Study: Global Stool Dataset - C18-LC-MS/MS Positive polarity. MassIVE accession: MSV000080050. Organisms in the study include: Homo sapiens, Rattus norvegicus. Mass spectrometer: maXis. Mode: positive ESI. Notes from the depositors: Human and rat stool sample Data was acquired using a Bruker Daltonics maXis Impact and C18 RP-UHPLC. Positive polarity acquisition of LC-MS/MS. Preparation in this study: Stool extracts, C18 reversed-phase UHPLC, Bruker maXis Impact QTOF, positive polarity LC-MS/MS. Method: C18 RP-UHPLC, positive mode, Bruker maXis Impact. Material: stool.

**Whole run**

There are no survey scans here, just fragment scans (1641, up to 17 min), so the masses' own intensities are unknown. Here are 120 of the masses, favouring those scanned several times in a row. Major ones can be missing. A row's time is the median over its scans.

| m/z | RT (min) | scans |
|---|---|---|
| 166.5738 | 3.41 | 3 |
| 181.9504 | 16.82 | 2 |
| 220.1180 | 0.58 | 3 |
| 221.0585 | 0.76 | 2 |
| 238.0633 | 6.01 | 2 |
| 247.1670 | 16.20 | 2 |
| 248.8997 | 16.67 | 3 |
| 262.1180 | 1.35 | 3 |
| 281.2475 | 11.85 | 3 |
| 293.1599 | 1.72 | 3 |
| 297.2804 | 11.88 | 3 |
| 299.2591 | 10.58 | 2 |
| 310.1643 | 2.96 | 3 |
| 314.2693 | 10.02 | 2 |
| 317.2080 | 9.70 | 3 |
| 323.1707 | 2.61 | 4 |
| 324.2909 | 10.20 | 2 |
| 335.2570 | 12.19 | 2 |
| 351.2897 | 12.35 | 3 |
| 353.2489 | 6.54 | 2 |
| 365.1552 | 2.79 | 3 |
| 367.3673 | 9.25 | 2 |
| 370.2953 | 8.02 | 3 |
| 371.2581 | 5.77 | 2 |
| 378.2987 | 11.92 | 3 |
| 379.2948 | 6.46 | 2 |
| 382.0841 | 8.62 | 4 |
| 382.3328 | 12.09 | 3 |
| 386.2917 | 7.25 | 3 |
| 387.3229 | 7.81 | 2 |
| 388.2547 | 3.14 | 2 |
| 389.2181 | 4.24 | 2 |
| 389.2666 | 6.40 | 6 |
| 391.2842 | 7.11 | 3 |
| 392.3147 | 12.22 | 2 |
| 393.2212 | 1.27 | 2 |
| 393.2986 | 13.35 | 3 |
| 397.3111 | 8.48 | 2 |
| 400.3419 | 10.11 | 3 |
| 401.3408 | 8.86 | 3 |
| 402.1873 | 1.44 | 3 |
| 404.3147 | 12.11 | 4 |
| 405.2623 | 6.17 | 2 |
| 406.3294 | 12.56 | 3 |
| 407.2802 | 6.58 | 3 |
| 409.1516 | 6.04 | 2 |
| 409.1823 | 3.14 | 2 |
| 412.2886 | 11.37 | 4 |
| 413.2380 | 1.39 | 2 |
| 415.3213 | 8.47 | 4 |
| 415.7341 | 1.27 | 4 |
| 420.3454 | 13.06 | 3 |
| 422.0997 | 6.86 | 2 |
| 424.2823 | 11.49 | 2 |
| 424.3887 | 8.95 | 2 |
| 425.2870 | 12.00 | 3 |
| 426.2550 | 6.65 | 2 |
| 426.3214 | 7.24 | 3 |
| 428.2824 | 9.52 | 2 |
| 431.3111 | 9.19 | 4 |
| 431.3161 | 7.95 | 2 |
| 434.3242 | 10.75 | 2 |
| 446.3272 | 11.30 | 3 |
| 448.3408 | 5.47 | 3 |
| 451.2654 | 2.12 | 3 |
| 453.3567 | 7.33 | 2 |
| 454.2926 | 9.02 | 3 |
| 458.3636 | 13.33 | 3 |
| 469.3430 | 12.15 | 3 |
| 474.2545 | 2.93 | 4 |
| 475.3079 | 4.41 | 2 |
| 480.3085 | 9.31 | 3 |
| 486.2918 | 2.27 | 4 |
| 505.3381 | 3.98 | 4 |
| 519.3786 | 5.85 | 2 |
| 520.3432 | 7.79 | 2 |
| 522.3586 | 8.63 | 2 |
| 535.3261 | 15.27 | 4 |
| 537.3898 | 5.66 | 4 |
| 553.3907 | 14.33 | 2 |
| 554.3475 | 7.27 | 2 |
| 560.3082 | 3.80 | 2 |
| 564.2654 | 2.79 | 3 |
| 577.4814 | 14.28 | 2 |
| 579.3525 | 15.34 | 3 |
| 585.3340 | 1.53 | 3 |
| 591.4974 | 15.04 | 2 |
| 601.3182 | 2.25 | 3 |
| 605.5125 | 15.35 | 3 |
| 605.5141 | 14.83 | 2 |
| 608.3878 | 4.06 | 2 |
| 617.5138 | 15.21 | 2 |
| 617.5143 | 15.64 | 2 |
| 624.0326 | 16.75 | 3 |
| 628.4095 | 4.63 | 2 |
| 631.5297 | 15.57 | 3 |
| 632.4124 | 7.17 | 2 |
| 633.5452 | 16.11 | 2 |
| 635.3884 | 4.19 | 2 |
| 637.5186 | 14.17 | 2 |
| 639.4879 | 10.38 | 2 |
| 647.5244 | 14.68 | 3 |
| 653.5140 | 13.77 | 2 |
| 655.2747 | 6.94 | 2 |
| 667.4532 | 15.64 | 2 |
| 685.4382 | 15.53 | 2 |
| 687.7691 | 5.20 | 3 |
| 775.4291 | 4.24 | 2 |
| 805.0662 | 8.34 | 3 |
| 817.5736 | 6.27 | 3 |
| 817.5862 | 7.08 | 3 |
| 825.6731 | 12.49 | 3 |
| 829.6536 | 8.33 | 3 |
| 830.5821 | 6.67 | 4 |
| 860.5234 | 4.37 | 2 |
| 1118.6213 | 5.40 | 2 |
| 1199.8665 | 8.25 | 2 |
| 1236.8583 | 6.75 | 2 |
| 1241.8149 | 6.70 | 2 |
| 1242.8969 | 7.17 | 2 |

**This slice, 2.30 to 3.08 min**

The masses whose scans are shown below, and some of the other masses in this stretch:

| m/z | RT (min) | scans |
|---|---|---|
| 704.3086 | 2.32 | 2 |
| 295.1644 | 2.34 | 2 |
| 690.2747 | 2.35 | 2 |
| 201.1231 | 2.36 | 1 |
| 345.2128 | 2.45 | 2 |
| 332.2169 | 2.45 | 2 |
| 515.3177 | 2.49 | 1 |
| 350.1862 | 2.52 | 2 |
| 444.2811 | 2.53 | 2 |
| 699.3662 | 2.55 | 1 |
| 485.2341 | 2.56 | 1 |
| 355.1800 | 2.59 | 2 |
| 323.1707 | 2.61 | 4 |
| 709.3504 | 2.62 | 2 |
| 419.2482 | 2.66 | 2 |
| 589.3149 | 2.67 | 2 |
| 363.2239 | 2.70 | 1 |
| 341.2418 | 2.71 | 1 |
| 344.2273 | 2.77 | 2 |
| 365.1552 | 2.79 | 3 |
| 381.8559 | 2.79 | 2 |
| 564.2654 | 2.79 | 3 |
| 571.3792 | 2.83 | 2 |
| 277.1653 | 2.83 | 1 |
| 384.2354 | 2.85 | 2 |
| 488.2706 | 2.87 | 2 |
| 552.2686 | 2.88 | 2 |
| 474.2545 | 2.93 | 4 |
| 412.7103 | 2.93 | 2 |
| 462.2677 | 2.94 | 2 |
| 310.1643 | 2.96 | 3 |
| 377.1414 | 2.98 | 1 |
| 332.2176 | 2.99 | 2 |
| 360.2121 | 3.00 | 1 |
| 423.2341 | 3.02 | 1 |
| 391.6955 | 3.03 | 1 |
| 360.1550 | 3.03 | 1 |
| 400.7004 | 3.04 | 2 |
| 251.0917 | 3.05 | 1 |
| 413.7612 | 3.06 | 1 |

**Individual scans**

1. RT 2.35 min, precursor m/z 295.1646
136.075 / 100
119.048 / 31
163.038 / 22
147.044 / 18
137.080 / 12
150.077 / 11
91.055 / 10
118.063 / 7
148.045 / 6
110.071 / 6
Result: C15H23N2O4+; most likely C15H22N2O4 as [M+H]+. No structure assigned. Confidence 0.96. Class: Carboxylic acids and derivatives.
Annotated peaks: m/z 163.038 C9H7O3+ | m/z 150.077 C5H12NO4+ | m/z 147.044 C9H7O2+ | m/z 136.075 C8H10NO+ | m/z 119.048 C8H7O+ | m/z 91.055 C7H7+
Chance of each structure for C15H22N2O4 [M+H]+: 2-(6-aminohexanoylamino)-3-(4-hydroxyphenyl)propanoic acid, NCCCCCC(=O)NC(Cc1ccc(O)cc1)C(=O)O 8% | H-Leu-Tyr-OH, CC(C)CC(N)C(=O)NC(Cc1ccc(O)cc1)C(=O)O 4% | H-Tyr-Leu-OH, CC(C)CC(NC(=O)C(N)Cc1ccc(O)cc1)C(=O)O 4% | H-Tyr-Ile-OH, CCC(C)C(NC(=O)C(N)Cc1ccc(O)cc1)C(=O)O 4% | something else 80%

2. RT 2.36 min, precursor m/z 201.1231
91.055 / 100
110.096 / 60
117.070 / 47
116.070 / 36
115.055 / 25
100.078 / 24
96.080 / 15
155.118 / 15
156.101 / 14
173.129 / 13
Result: Best ion formula, uncertain: C9H17N2O3+. Confidence 0.77.
Annotated peaks: m/z 173.129 C8H17N2O2+ loss of CO | m/z 156.101 C8H14NO2+ loss of CH3NO | m/z 155.118 C8H15N2O+ loss of CH2O2 | m/z 116.070 C5H10NO2+ loss of C4H7NO | m/z 110.096 C7H12N+ loss of C2H5NO3 | m/z 96.080 C6H10N+ | m/z 91.055 C7H7+

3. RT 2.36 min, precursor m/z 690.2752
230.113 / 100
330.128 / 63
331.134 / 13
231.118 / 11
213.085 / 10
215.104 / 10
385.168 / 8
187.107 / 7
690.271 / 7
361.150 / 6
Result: C27H44N7O12S+; most likely C27H43N7O12S as [M+H]+. No structure assigned. Confidence 0.76. Class: Carboxylic acids and derivatives.
Annotated peaks: m/z 690.271 C27H44N7O12S+ (precursor) | m/z 187.107 C8H15N2O3+
Chance of each structure for C27H43N7O12S [M+H]+: CSCCC(NC(=O)C(CC(=O)O)NC(=O)C(NC(=O)C(N)CC(=O)O)C(C)C)C(=O)N1CCCC1C(=O)NC(CC(N)=O)C(=O)O (in silico) 11% | something else 89%

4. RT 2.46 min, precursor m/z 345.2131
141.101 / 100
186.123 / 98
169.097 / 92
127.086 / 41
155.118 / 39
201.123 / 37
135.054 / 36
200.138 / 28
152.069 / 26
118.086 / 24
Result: C15H29N4O5+; most likely C15H28N4O5 as [M+H]+. No structure assigned. Confidence 0.94.
Annotated peaks: m/z 201.123 C9H17N2O3+ | m/z 200.138 C9H18N3O2+ | m/z 186.123 C8H16N3O2+ | m/z 169.097 C8H13N2O2+ | m/z 155.118 C8H15N2O+ | m/z 141.101 C7H13N2O+ | m/z 135.054 C7H7N2O+ | m/z 127.086 C6H11N2O+ | m/z 118.086 C5H12NO2+

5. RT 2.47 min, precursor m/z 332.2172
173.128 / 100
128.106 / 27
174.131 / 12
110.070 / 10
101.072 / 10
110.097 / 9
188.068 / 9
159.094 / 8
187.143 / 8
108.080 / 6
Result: C15H30N3O5+; most likely C15H29N3O5 as [M+H]+. No structure assigned. A better scan would help confirm this. Confidence 0.86.
Annotated peaks: m/z 187.143 C9H19N2O2+ | m/z 173.128 C8H17N2O2+ | m/z 128.106 C7H14NO+ | m/z 110.097 C7H12N+ | m/z 110.070 C5H8N3+ | m/z 108.080 C7H10N+ | m/z 101.072 C4H9N2O+

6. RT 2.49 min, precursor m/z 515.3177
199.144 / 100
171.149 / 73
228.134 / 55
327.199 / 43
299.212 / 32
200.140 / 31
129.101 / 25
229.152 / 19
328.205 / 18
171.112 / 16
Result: C23H43N6O7+; most likely C23H42N6O7 as [M+H]+. No structure assigned. Confidence 0.86.
Annotated peaks: m/z 327.199 C10H27N6O6+ | m/z 228.134 C10H18N3O3+ | m/z 200.140 C9H18N3O2+ | m/z 199.144 C10H19N2O2+ | m/z 171.149 C9H19N2O+ | m/z 171.112 C8H15N2O2+
Chance of each structure for C23H42N6O7 [M+H]+: CC(NC(=O)C(NC(=O)CNC(=O)C(C)NC(=O)C(NC(=O)C(N)C(C)C)C(C)C)C(C)C)C(=O)O (in silico) 17% | something else 83%

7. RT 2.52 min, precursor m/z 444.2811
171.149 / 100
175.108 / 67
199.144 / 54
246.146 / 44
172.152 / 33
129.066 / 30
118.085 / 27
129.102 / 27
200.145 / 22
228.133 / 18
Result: C20H38N5O6+; most likely C20H37N5O6 as [M+H]+. No structure assigned. Confidence 0.87.
Annotated peaks: m/z 228.133 C10H18N3O3+ | m/z 199.144 C10H19N2O2+ | m/z 175.108 C7H15N2O3+ | m/z 171.149 C9H19N2O+ | m/z 129.102 C6H13N2O+ | m/z 129.066 C5H9N2O2+
Chance of each structure for C20H37N5O6 [M+H]+: CC(NC(=O)C(NC(=O)C(N)C(C)C)C(C)C)C(=O)NCC(=O)NC(C(=O)O)C(C)C (in silico) 19% | something else 81%

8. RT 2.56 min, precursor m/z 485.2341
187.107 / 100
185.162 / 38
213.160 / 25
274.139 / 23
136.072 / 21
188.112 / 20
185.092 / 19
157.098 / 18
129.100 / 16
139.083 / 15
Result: No confident match or formula.

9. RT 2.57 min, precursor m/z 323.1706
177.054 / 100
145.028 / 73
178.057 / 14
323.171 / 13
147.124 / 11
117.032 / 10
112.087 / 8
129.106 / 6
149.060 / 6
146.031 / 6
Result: C15H23N4O4+; most likely C15H22N4O4 as [M+H]+. No structure assigned. Confidence 0.93. Class: Cinnamic acids and derivatives.
Annotated peaks: m/z 323.171 C15H23N4O4+ (precursor) | m/z 177.054 C10H9O3+ | m/z 149.060 C9H9O2+ | m/z 147.124 C5H15N4O+ | m/z 145.028 C9H5O2+ | m/z 117.032 C8H5O+ | m/z 112.087 C5H10N3+
Chance of each structure for C15H22N4O4 [M+H]+: COc1cc(C=CC(=O)NCCC(O)CNC(=N)N)ccc1O (in silico) 11% | COc1cc(C=CC(=O)NCC(O)CCNC(=N)N)ccc1O (in silico) 3% | something else 86%

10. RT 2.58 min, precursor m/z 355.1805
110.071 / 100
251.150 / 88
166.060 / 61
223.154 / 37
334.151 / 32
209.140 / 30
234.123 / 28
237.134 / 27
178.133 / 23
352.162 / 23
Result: Unknown.

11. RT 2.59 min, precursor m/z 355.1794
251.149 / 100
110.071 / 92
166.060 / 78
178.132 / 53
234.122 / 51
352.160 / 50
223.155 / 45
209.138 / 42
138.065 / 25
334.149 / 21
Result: Not annotated.

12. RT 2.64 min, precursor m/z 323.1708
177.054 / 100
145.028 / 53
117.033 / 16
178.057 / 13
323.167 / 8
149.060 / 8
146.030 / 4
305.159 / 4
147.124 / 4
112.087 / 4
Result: Level 3: related to the [M+H]+ ion of Feruloyl agmatine, COc1cc(C=CC(=O)NCCCCN=C(N)N)ccc1O, with +O (+15.9949 Da). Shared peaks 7, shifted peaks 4. So [M+H]+ of C15H22N4O4. The link is tentative.
Annotated peaks: m/z 323.167 C15H23N4O4+ (precursor) | m/z 177.054 C10H9O3+ | m/z 149.060 C9H9O2+ | m/z 147.124 C5H15N4O+ | m/z 145.028 C9H5O2+ | m/z 117.033 C8H5O+

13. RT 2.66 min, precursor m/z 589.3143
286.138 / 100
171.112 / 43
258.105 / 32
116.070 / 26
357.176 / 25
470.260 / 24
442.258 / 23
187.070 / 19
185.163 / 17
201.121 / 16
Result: C25H45N6O10+; most likely C25H44N6O10 as [M+H]+. No structure assigned. A better scan would help confirm this. Confidence 0.74.
Annotated peaks: m/z 470.260 C21H36N5O7+ | m/z 286.138 C12H20N3O5+ | m/z 258.105 C5H16N5O7+ | m/z 187.070 C7H11N2O4+ | m/z 171.112 C8H15N2O2+ | m/z 116.070 C5H10NO2+

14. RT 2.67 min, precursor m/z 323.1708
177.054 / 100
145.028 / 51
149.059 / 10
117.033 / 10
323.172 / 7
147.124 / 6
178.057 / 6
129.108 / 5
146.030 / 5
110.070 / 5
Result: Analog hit: Feruloyl agmatine | COc1cc(C=CC(=O)NCCCCN=C(N)N)ccc1O | [M+H]+ | delta +15.9949 | +O. (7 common, 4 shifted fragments) Formula C15H22N4O4, [M+H]+. Treat the relationship as a lead only.
Annotated peaks: m/z 323.172 C15H23N4O4+ (precursor) | m/z 177.054 C10H9O3+ | m/z 149.059 C9H9O2+ | m/z 147.124 C5H15N4O+ | m/z 145.028 C9H5O2+ | m/z 117.033 C8H5O+

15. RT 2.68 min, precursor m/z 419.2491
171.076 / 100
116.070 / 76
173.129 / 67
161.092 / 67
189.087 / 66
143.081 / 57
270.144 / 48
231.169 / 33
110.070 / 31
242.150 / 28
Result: Tentatively CC(C)CC(NC(=O)C(NC(=O)C(NC(=O)C(N)CO)C(C)O)C(C)C)C(=O)O or a related isomer (C18H34N4O7, [M+H]+). Confidence 0.51.
Annotated peaks: m/z 270.144 C12H20N3O4+ | m/z 242.150 C11H20N3O3+ | m/z 231.169 C11H23N2O3+ | m/z 189.087 C7H13N2O4+ | m/z 173.129 C8H17N2O2+ | m/z 171.076 C7H11N2O3+ | m/z 161.092 C6H13N2O3+ | m/z 143.081 C6H11N2O2+ | m/z 116.070 C5H10NO2+ | m/z 110.070 C5H8N3+
Chance of each structure for C18H34N4O7 [M+H]+: CC(C)CC(NC(=O)C(NC(=O)C(NC(=O)C(N)CO)C(C)O)C(C)C)C(=O)O 21% | CCC(C)C(NC(=O)C(NC(=O)C(NC(=O)C(N)CO)C(C)O)C(C)C)C(=O)O (in silico) 4% | something else 75%

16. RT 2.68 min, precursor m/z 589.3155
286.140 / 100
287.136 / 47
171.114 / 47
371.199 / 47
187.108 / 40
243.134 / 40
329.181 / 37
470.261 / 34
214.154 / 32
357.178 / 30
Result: C25H45N6O10+; most likely C25H44N6O10 as [M+H]+. No structure assigned. A better scan would help confirm this. Confidence 0.80.
Annotated peaks: m/z 470.261 C21H36N5O7+ | m/z 371.199 C14H31N2O9+ | m/z 286.140 C12H20N3O5+ | m/z 214.154 C10H20N3O2+ | m/z 187.108 C8H15N2O3+ | m/z 171.114 C8H15N2O2+

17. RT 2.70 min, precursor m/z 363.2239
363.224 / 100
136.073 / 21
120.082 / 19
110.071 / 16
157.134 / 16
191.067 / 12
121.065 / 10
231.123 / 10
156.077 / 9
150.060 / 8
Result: Best ion formula, uncertain: C15H31N4O6+. Another ion of the same compound would help confirm this. Confidence 0.52.
Annotated peaks: m/z 363.224 C15H31N4O6+ (precursor) | m/z 191.067 C6H11N2O5+ | m/z 157.134 C8H17N2O+ | m/z 156.077 C6H10N3O2+ | m/z 121.065 C8H9O+ | m/z 110.071 C5H8N3+

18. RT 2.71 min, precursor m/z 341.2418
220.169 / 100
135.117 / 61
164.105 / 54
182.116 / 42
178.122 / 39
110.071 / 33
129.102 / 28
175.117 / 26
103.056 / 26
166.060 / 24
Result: Low-mass fragments fit 135.117 C10H15+.

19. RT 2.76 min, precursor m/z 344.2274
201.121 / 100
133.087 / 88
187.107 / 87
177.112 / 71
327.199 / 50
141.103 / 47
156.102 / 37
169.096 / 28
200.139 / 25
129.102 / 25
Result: Mass differences fit NH3 to 327.199. Low-mass fragments fit 141.103 C7H13N2O+.

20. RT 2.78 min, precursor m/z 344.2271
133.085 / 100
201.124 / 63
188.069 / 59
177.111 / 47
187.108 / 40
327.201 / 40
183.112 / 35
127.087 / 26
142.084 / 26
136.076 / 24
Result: Best ion formula, uncertain: C14H34NO8+. The call may need more than this one scan. Much of the strong signal is not assigned to this ion.

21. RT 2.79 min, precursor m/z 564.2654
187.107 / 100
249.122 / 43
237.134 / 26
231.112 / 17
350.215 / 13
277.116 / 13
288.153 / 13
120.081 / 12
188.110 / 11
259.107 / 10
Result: C26H38N5O9+; most likely C26H37N5O9 as [M+H]+. No structure assigned. Confidence 0.95. Class: Polypeptides.
Annotated peaks: m/z 259.107 C14H15N2O3+ | m/z 249.122 C13H17N2O3+ | m/z 231.112 C13H15N2O2+ | m/z 187.107 C8H15N2O3+ | m/z 120.081 C8H10N+
Chance of each structure for C26H37N5O9 [M+H]+: CC(NC(=O)C1CCCN1C(=O)C(NC(=O)C(Cc1ccccc1)NC(=O)C(N)CCC(=O)O)C(C)O)C(=O)O (in silico) 20% | something else 80%

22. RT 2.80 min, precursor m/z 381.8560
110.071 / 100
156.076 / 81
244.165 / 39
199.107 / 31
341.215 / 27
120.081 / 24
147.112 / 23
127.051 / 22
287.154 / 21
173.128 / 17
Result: Low-mass fragments fit 147.112 C6H15N2O2+, 120.081 C8H10N+.

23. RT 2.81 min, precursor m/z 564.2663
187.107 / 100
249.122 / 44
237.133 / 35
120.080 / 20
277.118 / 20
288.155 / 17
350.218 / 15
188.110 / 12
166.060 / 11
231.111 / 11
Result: C26H38N5O9+; most likely C26H37N5O9 as [M+H]+. No structure assigned. Confidence 0.95. Class: Polypeptides.
Annotated peaks: m/z 288.155 C12H22N3O5+ | m/z 277.118 C14H17N2O4+ | m/z 249.122 C13H17N2O3+ | m/z 231.111 C13H15N2O2+ | m/z 187.107 C8H15N2O3+ | m/z 166.060 C7H8N3O2+ | m/z 120.080 C8H10N+
Chance of each structure for C26H37N5O9 [M+H]+: CC(NC(=O)C1CCCN1C(=O)C(NC(=O)C(Cc1ccccc1)NC(=O)C(N)CCC(=O)O)C(C)O)C(=O)O (in silico) 20% | something else 80%

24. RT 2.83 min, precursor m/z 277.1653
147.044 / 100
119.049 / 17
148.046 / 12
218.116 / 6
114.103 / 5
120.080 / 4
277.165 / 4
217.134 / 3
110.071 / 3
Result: C14H20N4O2, seen as [M+H]+. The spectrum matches Coumaroyl agmatine, NC(N)=NCCCCNC(=O)C=Cc1ccc(O)cc1 (MSI level 2). Belongs to Cinnamic acids and derivatives.
Annotated peaks: m/z 277.165 C14H21N4O2+ (precursor) | m/z 217.134 C13H17N2O+ loss of CH4N2O | m/z 147.044 C9H7O2+ coumaroyl acylium | m/z 119.049 C8H7O+ | m/z 114.103 C5H12N3+

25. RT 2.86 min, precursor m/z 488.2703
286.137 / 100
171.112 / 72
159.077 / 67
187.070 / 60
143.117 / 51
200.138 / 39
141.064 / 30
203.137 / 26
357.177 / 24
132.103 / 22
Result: C21H38N5O8+; most likely C21H37N5O8 as [M+H]+. No structure assigned. Confidence 0.94.
Annotated peaks: m/z 357.177 C15H25N4O6+ | m/z 200.138 C9H18N3O2+ | m/z 187.070 C7H11N2O4+ | m/z 171.112 C8H15N2O2+ | m/z 159.077 C6H11N2O3+ | m/z 143.117 C7H15N2O+ | m/z 132.103 C6H14NO2+
Chance of each structure for C21H37N5O8 [M+H]+: CC(C)CC(NC(=O)C(C)NC(=O)C(CC(=O)O)NC(=O)C(C)NC(=O)C(N)C(C)C)C(=O)O (in silico) 8% | CCC(C)C(NC(=O)C(C)NC(=O)C(CC(=O)O)NC(=O)C(C)NC(=O)C(N)C(C)C)C(=O)O (in silico) 3% | something else 89%

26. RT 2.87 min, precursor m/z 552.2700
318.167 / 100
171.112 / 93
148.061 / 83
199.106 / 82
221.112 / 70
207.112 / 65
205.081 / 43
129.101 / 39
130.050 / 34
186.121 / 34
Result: C25H38N5O9+; most likely C25H37N5O9 as [M+H]+. No structure assigned. A better scan would help confirm this. Confidence 0.85.
Annotated peaks: m/z 221.112 C8H17N2O5+ | m/z 207.112 C11H15N2O2+ | m/z 205.081 C7H13N2O5+ | m/z 199.106 C9H15N2O3+ | m/z 171.112 C8H15N2O2+ | m/z 130.050 C5H8NO3+ | m/z 129.101 C6H13N2O+
Chance of each structure for C25H37N5O9 [M+H]+: CC(O)C(NC(=O)C(NC(=O)C1CCCN1C(=O)C(Cc1ccccc1)NC(=O)C(N)CO)C(C)O)C(=O)O (in silico) 15% | something else 85%

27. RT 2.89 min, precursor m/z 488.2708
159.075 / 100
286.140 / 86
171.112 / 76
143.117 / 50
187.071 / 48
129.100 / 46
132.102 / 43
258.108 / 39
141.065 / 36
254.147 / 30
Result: C21H38N5O8+; most likely C21H37N5O8 as [M+H]+. No structure assigned. A better scan would help confirm this. Confidence 0.93.
Annotated peaks: m/z 286.140 C12H20N3O5+ | m/z 258.108 C10H16N3O5+ | m/z 187.071 C7H11N2O4+ | m/z 171.112 C8H15N2O2+ | m/z 159.075 C6H11N2O3+ | m/z 143.117 C7H15N2O+ | m/z 141.065 C6H9N2O2+ | m/z 132.102 C6H14NO2+

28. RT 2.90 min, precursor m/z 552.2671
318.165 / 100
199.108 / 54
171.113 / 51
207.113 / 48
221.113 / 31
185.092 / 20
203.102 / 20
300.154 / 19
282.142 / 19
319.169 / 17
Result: C25H38N5O9+; most likely C25H37N5O9 as [M+H]+. No structure assigned. Confidence 0.88. Class: Polypeptides.
Annotated peaks: m/z 318.165 C13H24N3O6+ | m/z 300.154 C13H22N3O5+ | m/z 221.113 C8H17N2O5+ | m/z 207.113 C11H15N2O2+ | m/z 203.102 C8H15N2O4+ | m/z 199.108 C9H15N2O3+ | m/z 185.092 C8H13N2O3+ | m/z 171.113 C8H15N2O2+
Chance of each structure for C25H37N5O9 [M+H]+: CC(O)C(NC(=O)C(NC(=O)C1CCCN1C(=O)C(Cc1ccccc1)NC(=O)C(N)CO)C(C)O)C(=O)O (in silico) 19% | something else 81%

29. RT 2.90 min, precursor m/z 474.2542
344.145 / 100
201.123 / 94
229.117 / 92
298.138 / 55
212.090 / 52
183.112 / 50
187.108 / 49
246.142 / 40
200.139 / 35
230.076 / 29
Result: Composition C20H36N5O8+; not identified further. Confidence 0.96.
Annotated peaks: m/z 344.145 C14H22N3O7+ | m/z 298.138 C13H20N3O5+ | m/z 230.076 C8H12N3O5+ | m/z 229.117 C10H17N2O4+ | m/z 201.123 C9H17N2O3+ | m/z 200.139 C9H18N3O2+ | m/z 187.108 C8H15N2O3+ | m/z 183.112 C9H15N2O2+

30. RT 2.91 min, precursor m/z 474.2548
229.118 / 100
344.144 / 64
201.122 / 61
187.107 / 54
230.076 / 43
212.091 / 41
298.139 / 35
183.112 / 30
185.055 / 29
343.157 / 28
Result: Composition C20H36N5O8+; not identified further. Confidence 0.96.
Annotated peaks: m/z 344.144 C14H22N3O7+ | m/z 298.139 C13H20N3O5+ | m/z 230.076 C8H12N3O5+ | m/z 229.118 C10H17N2O4+ | m/z 201.122 C9H17N2O3+ | m/z 187.107 C8H15N2O3+ | m/z 185.055 C7H9N2O4+ | m/z 183.112 C9H15N2O2+

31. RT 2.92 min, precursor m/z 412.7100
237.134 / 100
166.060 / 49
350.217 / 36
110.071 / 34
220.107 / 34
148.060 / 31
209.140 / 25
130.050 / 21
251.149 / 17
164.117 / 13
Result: Low-mass fragments fit 130.050 C5H8NO3+.

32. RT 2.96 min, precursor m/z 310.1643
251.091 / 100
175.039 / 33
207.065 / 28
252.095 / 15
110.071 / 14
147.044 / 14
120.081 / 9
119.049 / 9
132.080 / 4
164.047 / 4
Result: C16H24NO5, [M]+: Sinapine or an isomer (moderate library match). C(=Cc1cc(OC)c(O)c(OC)c1)C(=O)OCC[N+](C)(C)C. Compound class: Phenylpropanoids and polyketides / Cinnamic acids and derivatives.
Annotated peaks: m/z 251.091 C13H15O5+ loss of C3H9N | m/z 207.065 C11H11O4+ | m/z 147.044 C9H7O2+ | m/z 119.049 C8H7O+

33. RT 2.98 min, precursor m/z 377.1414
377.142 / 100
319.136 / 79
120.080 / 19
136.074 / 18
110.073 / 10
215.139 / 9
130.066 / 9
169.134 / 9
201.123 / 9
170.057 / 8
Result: Low-mass fragments fit 130.066 C9H8N+.

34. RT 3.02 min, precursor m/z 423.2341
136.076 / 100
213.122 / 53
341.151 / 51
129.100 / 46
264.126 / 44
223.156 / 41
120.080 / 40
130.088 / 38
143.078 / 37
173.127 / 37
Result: Unassigned.

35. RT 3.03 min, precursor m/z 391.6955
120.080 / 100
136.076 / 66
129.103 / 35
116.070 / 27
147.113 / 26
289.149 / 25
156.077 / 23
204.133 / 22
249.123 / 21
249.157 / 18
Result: Low-mass fragments fit 129.103 C6H13N2O+, 116.070 C5H10NO2+.

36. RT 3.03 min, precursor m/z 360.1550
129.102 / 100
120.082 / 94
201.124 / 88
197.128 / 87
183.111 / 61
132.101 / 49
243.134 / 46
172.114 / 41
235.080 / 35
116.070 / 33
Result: Low-mass fragments fit 116.070 C5H10NO2+.

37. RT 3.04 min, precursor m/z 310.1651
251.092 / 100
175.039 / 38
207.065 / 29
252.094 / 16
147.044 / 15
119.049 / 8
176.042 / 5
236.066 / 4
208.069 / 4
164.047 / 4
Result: Level 2: Sinapine | C16H24NO5 | [M]+ | COc1cc(C=CC(=O)OCC[N+](C)(C)C)cc(OC)c1O A positional isomer or stereoisomer could give the same spectrum. (Phenylpropanoids and polyketides > Cinnamic acids and derivatives).
Annotated peaks: m/z 251.092 C13H15O5+ loss of C3H9N | m/z 207.065 C11H11O4+ | m/z 147.044 C9H7O2+ coumaroyl acylium | m/z 119.049 C8H7O+

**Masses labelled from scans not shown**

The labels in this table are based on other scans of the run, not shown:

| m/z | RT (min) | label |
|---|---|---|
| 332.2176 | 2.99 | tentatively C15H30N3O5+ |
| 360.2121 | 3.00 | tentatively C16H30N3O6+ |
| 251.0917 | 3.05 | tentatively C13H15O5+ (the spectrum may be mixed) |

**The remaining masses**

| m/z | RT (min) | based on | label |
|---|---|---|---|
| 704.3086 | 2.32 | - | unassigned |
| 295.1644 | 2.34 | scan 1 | probably C15H22N2O4 [M+H]+ |
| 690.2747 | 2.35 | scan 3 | probably C27H43N7O12S [M+H]+ |
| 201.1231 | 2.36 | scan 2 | tentatively C9H17N2O3+ |
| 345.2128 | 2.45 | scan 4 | probably C15H28N4O5 [M+H]+ |
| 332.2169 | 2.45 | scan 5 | probably C15H29N3O5 [M+H]+ |
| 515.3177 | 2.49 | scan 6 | probably C23H42N6O7 [M+H]+ |
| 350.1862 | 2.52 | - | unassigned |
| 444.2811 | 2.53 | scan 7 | probably C20H37N5O6 [M+H]+ |
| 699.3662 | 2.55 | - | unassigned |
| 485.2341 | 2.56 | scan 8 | unassigned |
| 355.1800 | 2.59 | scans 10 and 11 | unassigned |
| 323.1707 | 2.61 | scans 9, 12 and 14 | probably C15H22N4O4 [M+H]+ |
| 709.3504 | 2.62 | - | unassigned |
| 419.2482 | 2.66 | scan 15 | tentatively CC(C)CC(NC(=O)C(NC(=O)C(NC(=O)C(N)CO)C(C)O)C(C)C)C(=O)O or an isomer, C18H34N4O7 [M+H]+ |
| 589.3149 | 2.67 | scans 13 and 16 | probably C25H44N6O10 [M+H]+ |
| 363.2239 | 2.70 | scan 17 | tentatively C15H31N4O6+ |
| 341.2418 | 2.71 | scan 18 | unassigned |
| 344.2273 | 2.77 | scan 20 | tentatively C14H34NO8+ (the spectrum may be mixed) |
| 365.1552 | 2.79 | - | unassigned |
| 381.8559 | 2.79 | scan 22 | unassigned |
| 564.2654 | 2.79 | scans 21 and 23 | probably C26H37N5O9 [M+H]+ |
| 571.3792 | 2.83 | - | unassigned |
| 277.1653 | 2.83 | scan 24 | putatively Coumaroyl agmatine, C14H20N4O2 [M+H]+ |
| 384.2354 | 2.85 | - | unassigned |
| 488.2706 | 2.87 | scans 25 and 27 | probably C21H37N5O8 [M+H]+ |
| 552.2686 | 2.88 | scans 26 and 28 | probably C25H37N5O9 [M+H]+ |
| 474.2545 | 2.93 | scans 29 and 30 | C20H36N5O8+ |
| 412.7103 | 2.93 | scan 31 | unassigned |
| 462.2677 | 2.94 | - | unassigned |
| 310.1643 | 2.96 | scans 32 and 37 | putatively Sinapine, C16H24NO5 [M]+ |
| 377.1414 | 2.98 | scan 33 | unassigned |
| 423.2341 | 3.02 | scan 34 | unassigned |
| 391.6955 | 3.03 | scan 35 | unassigned |
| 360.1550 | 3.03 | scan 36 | unassigned |
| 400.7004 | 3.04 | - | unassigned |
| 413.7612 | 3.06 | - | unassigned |